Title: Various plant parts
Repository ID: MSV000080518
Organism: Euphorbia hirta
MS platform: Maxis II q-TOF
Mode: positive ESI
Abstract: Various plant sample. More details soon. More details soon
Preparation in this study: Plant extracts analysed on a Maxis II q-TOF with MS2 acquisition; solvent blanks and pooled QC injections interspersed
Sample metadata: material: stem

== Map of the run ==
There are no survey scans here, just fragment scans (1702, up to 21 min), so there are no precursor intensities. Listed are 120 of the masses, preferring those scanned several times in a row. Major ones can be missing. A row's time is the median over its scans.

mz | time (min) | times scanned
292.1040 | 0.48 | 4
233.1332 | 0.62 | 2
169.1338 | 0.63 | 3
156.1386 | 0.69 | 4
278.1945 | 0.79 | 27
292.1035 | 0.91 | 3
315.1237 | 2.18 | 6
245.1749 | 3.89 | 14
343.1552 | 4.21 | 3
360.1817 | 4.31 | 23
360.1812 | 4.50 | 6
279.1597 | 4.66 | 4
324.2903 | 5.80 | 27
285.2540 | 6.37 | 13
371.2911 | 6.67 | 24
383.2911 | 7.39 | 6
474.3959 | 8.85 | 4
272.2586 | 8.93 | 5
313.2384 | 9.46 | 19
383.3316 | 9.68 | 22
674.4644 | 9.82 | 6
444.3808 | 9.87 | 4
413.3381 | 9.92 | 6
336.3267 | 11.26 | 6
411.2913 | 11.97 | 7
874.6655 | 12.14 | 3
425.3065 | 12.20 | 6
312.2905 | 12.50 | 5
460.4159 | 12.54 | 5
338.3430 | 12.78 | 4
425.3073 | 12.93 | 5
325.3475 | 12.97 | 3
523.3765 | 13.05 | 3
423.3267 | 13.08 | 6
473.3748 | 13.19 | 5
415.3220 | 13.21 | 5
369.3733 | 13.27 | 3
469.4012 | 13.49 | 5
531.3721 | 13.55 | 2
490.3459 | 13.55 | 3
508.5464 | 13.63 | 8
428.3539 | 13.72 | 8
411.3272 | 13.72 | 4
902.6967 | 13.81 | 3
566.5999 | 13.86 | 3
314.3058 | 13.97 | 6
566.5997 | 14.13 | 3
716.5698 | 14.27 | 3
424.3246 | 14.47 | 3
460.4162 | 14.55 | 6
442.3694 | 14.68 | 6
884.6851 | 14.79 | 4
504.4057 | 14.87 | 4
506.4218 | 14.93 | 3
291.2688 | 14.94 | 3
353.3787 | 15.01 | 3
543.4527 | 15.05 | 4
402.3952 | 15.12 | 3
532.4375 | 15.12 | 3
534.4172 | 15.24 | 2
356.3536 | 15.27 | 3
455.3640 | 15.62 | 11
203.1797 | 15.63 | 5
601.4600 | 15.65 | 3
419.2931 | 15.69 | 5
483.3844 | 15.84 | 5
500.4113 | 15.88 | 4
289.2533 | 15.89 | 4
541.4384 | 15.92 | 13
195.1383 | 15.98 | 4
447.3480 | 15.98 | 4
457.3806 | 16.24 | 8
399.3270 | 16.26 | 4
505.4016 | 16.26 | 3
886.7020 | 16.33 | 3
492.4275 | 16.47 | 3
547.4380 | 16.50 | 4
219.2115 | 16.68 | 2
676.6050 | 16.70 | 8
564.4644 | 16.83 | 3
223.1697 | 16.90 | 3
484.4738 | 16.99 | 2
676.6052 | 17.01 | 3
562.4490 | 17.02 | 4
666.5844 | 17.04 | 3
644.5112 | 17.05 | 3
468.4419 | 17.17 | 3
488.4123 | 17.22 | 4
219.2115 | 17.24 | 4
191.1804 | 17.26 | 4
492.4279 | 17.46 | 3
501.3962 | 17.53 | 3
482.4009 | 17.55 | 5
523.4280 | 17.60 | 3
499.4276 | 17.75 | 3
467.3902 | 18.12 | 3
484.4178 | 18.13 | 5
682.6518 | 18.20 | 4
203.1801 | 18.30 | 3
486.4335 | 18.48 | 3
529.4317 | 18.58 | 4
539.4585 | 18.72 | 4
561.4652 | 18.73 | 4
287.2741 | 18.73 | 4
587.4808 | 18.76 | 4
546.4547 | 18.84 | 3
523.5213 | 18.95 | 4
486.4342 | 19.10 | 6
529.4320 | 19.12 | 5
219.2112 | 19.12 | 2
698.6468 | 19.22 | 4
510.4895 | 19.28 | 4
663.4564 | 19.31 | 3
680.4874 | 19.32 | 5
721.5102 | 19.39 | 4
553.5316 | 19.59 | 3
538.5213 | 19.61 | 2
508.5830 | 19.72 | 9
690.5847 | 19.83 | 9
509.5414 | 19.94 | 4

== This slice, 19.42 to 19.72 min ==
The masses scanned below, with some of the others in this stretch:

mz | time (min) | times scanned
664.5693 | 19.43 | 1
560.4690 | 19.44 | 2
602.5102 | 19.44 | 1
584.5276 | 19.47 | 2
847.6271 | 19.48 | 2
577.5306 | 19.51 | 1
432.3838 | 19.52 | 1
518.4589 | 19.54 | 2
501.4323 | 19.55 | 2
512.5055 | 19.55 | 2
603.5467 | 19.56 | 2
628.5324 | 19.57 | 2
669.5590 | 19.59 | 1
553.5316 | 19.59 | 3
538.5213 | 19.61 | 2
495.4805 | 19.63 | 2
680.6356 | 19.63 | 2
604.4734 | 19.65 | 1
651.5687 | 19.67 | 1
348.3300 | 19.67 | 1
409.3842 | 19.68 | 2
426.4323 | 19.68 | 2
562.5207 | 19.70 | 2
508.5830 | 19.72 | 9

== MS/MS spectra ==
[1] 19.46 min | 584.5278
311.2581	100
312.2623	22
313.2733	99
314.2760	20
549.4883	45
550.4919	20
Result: Assigned product ions: 313.2733 C19H37O3+, 311.2581 C19H35O3+. diacylglycerol; DG 16:0_16:1; C35H66O5; [M+NH4]+. Double-bond positions are not determined.

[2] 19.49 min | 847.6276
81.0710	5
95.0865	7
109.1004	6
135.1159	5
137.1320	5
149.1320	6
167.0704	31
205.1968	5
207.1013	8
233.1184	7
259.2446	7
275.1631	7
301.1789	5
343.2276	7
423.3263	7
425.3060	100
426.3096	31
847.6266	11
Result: Small ions: 109.1004 C8H13+.

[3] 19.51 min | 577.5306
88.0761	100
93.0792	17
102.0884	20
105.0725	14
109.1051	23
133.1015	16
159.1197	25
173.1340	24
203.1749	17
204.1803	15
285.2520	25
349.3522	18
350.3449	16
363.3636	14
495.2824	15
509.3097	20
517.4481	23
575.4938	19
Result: Small ions: 133.1015 C10H13+, 88.0761 C4H10NO+. Tentative formulas, best first: C36H69N2O3+, score 0.12.

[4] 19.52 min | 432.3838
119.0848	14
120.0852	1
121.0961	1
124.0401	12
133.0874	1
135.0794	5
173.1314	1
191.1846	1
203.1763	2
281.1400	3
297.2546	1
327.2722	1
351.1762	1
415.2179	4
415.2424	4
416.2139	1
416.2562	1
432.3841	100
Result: Fragments: 135.0794 C9H11O+, 119.0848 C9H11+. Best ion formula, uncertain: C28H50NO2+.

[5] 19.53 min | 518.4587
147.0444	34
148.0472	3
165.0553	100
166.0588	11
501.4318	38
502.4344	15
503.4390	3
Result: Ion C33H60NO3+, likely [M+NH4]+ of C33H56O3; structure open. Confidence 0.99. Likely class: Cinnamic acids and derivatives.
Chance of each structure for C33H56O3 [M+NH4]+:
- tetracosyl 3-(4-hydroxyphenyl)prop-2-enoate, CCCCCCCCCCCCCCCCCCCCCCCCOC(=O)C=Cc1ccc(O)cc1, p=0.47
- other, p=0.53

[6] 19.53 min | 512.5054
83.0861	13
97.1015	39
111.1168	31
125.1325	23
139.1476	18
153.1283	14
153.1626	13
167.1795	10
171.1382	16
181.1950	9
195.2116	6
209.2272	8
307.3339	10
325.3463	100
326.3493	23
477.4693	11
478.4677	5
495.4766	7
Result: Assigned product ions: 325.3463 C22H45O+, 171.1382 C10H19O2+, 139.1476 C10H19+, 125.1325 C9H17+, 111.1168 C8H15+, 97.1015 C7H13+. Best ion formula, uncertain: C32H66NO3+. Confidence 0.72.

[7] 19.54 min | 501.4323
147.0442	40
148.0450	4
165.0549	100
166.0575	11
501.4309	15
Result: Appears at about the same time as scan 5, and the two masses fit one molecule, C33H56O3, as [M+NH4]+ there and [M+H]+ here. Assigned ions: 165.0549 C9H9O3+, 147.0442 C9H7O2+. Likely tetracosyl 3-(4-hydroxyphenyl)prop-2-enoate, CCCCCCCCCCCCCCCCCCCCCCCCOC(=O)C=Cc1ccc(O)cc1 or a close isomer (C33H56O3, [M+H]+). Confidence 0.71. Likely class: Cinnamic acids and derivatives.

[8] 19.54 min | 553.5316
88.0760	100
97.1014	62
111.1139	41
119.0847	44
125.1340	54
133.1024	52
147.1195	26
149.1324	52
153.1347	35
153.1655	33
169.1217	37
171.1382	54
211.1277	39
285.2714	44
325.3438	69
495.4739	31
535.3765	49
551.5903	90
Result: The ion is C34H69N2O3+. This ion alone may not settle the call.

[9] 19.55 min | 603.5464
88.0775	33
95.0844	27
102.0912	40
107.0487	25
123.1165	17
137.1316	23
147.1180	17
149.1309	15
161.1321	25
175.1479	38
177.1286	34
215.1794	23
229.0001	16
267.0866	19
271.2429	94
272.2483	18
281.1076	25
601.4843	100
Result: Small ions: 161.1321 C12H17+, 137.1316 C10H17+, 123.1165 C9H15+.

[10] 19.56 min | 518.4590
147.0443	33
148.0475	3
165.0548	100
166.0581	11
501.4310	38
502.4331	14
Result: Appears at about the same time as scan 7, and the two masses fit one molecule, C33H56O3, as [M+H]+ there and [M+NH4]+ here. So this ion is probably C33H60NO3+.
Chance of each structure for C33H56O3 [M+NH4]+:
- tetracosyl 3-(4-hydroxyphenyl)prop-2-enoate, CCCCCCCCCCCCCCCCCCCCCCCCOC(=O)C=Cc1ccc(O)cc1, p=0.47
- other, p=0.53

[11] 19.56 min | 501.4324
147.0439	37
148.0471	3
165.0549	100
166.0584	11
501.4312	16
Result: Comes out with scan 5, and the two masses fit one molecule, C33H56O3, as [M+NH4]+ there and [M+H]+ here. Assigned product ions: 165.0549 C9H9O3+, 147.0439 C9H7O2+. Likely tetracosyl 3-(4-hydroxyphenyl)prop-2-enoate, CCCCCCCCCCCCCCCCCCCCCCCCOC(=O)C=Cc1ccc(O)cc1 or a close isomer (C33H56O3, [M+H]+). Confidence 0.71. Likely class: Cinnamic acids and derivatives.

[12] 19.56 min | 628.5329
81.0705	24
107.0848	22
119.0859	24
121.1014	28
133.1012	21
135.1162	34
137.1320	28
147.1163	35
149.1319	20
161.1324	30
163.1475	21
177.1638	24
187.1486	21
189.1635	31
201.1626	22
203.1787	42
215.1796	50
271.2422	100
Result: Assigned ions: 271.2422 C20H31+, 215.1796 C16H23+, 203.1787 C15H23+, 189.1635 C14H21+, 147.1163 C11H15+, 135.1162 C10H15+. Ion C40H70NO4+, likely [M+NH4]+ of C40H66O4; structure open. Confidence 0.96.

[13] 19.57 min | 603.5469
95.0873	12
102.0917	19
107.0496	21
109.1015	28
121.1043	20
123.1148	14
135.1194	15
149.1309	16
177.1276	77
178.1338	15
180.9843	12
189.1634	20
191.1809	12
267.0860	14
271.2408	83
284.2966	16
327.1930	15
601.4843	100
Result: Small ions: 109.1015 C8H13+, 107.0496 C7H7O+, 102.0917 C5H12NO+.

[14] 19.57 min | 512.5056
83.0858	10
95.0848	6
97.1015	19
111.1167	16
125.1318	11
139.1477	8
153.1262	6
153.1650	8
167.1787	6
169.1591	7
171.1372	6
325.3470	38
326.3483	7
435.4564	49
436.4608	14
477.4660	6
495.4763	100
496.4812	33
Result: Assigned ions: 495.4763 C32H63O3+, 435.4564 C30H59O+, 325.3470 C22H45O+. The ion is C32H66NO3+. Confidence 1.00. Likely class: Fatty Acyls.

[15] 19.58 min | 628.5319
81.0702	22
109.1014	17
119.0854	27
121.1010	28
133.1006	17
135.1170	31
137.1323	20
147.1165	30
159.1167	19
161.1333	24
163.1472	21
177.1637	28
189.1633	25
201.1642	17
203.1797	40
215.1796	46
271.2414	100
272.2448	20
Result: Peaks explained: 271.2414 C20H31+, 215.1796 C16H23+, 203.1797 C15H23+. Ion C40H70NO4+, likely [M+NH4]+ of C40H66O4; structure open. Confidence 0.96.

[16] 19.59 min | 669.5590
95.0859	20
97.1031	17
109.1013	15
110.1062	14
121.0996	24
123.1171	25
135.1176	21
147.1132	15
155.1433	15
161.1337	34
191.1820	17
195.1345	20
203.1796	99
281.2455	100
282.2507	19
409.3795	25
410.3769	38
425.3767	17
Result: Small ions: 155.1433 C10H19O+, 135.1176 C10H15+, 123.1171 C9H15+, 109.1013 C8H13+, 95.0859 C7H11+.

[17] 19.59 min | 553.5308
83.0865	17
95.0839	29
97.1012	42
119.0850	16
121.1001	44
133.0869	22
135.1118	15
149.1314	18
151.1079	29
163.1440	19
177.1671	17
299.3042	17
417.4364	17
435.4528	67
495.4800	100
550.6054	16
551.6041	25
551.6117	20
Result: The ion is C34H69N2O3+. This ion alone may not settle the call.

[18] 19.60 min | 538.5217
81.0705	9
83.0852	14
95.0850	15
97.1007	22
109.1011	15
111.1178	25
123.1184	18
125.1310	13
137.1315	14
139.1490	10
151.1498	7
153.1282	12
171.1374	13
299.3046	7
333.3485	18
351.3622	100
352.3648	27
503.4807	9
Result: Assigned ions: 351.3622 C24H47O+, 333.3485 C24H45+, 97.1007 C7H13+. Best ion formula, uncertain: C34H68NO3+. Confidence 0.79.

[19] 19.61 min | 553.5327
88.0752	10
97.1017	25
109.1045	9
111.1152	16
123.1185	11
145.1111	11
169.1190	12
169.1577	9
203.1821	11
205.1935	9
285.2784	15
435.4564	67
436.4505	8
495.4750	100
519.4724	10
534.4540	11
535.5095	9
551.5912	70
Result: The ion is C34H69N2O3+. This ion alone may not settle the call. Confidence 0.94.

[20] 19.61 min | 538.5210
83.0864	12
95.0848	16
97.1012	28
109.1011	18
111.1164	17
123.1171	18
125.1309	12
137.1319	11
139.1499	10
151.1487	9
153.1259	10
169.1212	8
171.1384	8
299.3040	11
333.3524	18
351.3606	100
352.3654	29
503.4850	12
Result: Assigned ions: 351.3606 C24H47O+, 333.3524 C24H45+, 123.1171 C9H15+, 97.1012 C7H13+. Best ion formula, uncertain: C34H68NO3+. Confidence 0.79.

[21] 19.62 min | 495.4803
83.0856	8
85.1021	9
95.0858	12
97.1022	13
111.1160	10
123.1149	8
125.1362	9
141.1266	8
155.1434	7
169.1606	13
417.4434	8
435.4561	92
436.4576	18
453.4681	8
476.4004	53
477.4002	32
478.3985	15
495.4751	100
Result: Neutral losses: C2H4O2 to 435.4561. Best ion formula, uncertain: C32H63O3+. This ion alone may not settle the call.

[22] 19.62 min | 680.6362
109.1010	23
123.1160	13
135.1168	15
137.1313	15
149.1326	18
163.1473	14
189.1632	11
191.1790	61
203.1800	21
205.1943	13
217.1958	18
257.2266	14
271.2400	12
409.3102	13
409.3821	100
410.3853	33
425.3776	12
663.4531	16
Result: Ion C46H82NO2+, likely [M+NH4]+ of C46H78O2; structure open. Confidence 0.97. Likely class: Prenol lipids.
Chance of each structure for C46H78O2 [M+NH4]+:
- lanosteryl palmitoleate, CCCCCCC=CCCCCCCCC(=O)OC1CCC2(C)C3=C(CCC2C1(C)C)C1(C)CCC(C(C)CCC=C(C)C)C1(C)CC3, p=0.12
- C=C(C)C1CCC2(C)CCC3(C)C(CCC4C5(C)CCC(OC(=O)CCCCCCCC=CCCCCCC)C(C)(C)C5CCC43C)C12 (in silico), p=0.05
- other, p=0.83

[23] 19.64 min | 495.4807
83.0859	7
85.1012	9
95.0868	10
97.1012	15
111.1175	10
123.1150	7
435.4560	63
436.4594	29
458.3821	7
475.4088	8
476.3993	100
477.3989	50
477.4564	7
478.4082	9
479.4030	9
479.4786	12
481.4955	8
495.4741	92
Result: Neutral losses: C2H4O2 to 435.4560. Small ions: 111.1175 C8H15+, 97.1012 C7H13+, 85.1012 C6H13+, 83.0859 C6H11+.

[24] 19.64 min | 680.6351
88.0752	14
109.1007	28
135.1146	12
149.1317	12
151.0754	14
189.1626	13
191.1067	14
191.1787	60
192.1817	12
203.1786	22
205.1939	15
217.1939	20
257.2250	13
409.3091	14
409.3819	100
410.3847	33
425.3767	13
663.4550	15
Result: Assigned product ions: 409.3819 C30H49+, 191.1787 C14H23+. Ion C46H82NO2+, likely [M+NH4]+ of C46H78O2; structure open. Confidence 0.97. Likely class: Prenol lipids.
Chance of each structure for C46H78O2 [M+NH4]+:
- lanosteryl palmitoleate, CCCCCCC=CCCCCCCCC(=O)OC1CCC2(C)C3=C(CCC2C1(C)C)C1(C)CCC(C(C)CCC=C(C)C)C1(C)CC3, p=0.12
- C=C(C)C1CCC2(C)CCC3(C)C(CCC4C5(C)CCC(OC(=O)CCCCCCCC=CCCCCCC)C(C)(C)C5CCC43C)C12 (in silico), p=0.05
- other, p=0.83

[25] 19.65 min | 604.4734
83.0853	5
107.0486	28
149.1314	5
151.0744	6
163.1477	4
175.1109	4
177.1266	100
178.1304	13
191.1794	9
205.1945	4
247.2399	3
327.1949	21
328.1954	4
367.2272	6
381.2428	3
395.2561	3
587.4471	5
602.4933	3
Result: Assigned product ions: 367.2272 C24H31O3+, 327.1949 C21H27O3+, 191.1794 C14H23+, 177.1266 C12H17O+, 151.0744 C9H11O2+, 107.0486 C7H7O+. Best ion formula, uncertain: C40H62NO3+. Confidence 0.63.

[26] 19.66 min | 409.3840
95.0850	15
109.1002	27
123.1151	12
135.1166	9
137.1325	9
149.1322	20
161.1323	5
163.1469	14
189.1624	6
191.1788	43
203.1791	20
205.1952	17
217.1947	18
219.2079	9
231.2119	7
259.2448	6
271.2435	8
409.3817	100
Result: The ion is C30H49+. Confidence 1.00.
Chance of each structure:
- beta-amyrin, CC1(C)CCC2(C)CCC3(C)C(=CCC4C5(C)CCC(O)C(C)(C)C5CCC43C)C2C1 as [M+H-H2O]+, p=0.07
- Dammarenediol II, CC(C)=CCCC(C)(O)C1CCC2(C)C1CCC1C3(C)CCC(O)C(C)(C)C3CCC12C as [M+H-2H2O]+, p=0.06
- other, p=0.87

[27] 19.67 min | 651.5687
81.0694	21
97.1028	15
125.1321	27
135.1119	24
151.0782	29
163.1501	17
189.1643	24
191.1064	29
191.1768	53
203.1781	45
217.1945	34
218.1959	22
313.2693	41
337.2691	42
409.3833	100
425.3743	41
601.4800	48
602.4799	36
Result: The ion is C39H75N2O5+. This ion alone may not settle the call.

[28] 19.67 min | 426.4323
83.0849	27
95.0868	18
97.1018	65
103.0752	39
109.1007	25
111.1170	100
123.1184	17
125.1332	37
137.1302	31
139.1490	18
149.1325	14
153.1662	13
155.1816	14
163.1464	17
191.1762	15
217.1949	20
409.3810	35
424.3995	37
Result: Tentative formulas, best first: C27H56NO2+, score 0.74. Top candidate: [M+H]+ of C27H55NO2. If C27H56NO2+: assigned ions: 125.1332 C9H17+, 111.1170 C8H15+, 109.1007 C8H13+, 103.0752 C5H11O2+, 97.1018 C7H13+, 83.0849 C6H11+.

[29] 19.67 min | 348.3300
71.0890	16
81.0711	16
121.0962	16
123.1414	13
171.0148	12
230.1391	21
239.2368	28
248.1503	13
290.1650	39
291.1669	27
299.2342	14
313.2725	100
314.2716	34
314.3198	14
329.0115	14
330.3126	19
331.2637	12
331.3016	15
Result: Neutral losses: NH3 to 331.3016. Small ions: 121.0962 C4H13N2O2+.

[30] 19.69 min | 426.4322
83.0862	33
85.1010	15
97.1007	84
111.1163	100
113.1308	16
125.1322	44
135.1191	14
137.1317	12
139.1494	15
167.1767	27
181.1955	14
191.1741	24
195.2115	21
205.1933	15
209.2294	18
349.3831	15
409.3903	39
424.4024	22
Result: Fragments: 125.1322 C9H17+, 111.1163 C8H15+, 97.1007 C7H13+. Best ion formula, uncertain: C27H56NO2+. Confidence 0.61.

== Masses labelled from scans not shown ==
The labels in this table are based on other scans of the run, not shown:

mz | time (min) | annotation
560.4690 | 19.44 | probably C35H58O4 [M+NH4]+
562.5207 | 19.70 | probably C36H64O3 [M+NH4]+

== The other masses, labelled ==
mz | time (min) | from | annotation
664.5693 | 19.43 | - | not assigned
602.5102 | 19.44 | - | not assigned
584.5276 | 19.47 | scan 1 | DG 16:0_16:1, C35H66O5 [M+NH4]+
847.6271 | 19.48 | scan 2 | not assigned
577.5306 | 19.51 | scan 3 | not assigned
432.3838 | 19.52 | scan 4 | tentatively C28H50NO2+
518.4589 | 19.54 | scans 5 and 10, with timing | probably [M+NH4]+ of the molecule that gives 501.4323 (likely tetracosyl 3-(4-hydroxyphenyl)prop-2-enoate or an isomer)
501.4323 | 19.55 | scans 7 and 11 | likely tetracosyl 3-(4-hydroxyphenyl)prop-2-enoate or an isomer, C33H56O3 [M+H]+
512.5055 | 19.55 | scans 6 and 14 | tentatively C32H66NO3+
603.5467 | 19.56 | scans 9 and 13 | not assigned
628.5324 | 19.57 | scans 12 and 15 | probably C40H66O4 [M+NH4]+
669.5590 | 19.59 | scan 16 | not assigned
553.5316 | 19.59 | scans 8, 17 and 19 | probably C34H69N2O3+
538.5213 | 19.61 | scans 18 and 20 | tentatively C34H68NO3+
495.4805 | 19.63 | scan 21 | tentatively C32H63O3+
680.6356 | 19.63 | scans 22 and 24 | probably C46H78O2 [M+NH4]+
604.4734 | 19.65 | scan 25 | tentatively C40H62NO3+
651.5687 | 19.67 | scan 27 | probably C39H75N2O5+
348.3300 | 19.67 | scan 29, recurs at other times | not assigned (perhaps background, or a peak's tail)
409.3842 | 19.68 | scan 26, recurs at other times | C30H49+ (perhaps background, or a peak's tail)
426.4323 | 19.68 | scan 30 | tentatively C27H56NO2+
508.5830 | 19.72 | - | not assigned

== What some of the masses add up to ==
- At 19.55 min, 2 masses probably come from one molecule, likely tetracosyl 3-(4-hydroxyphenyl)prop-2-enoate or an isomer (C33H56O3): 501.4323 [M+H]+ and 518.4589 [M+NH4]+.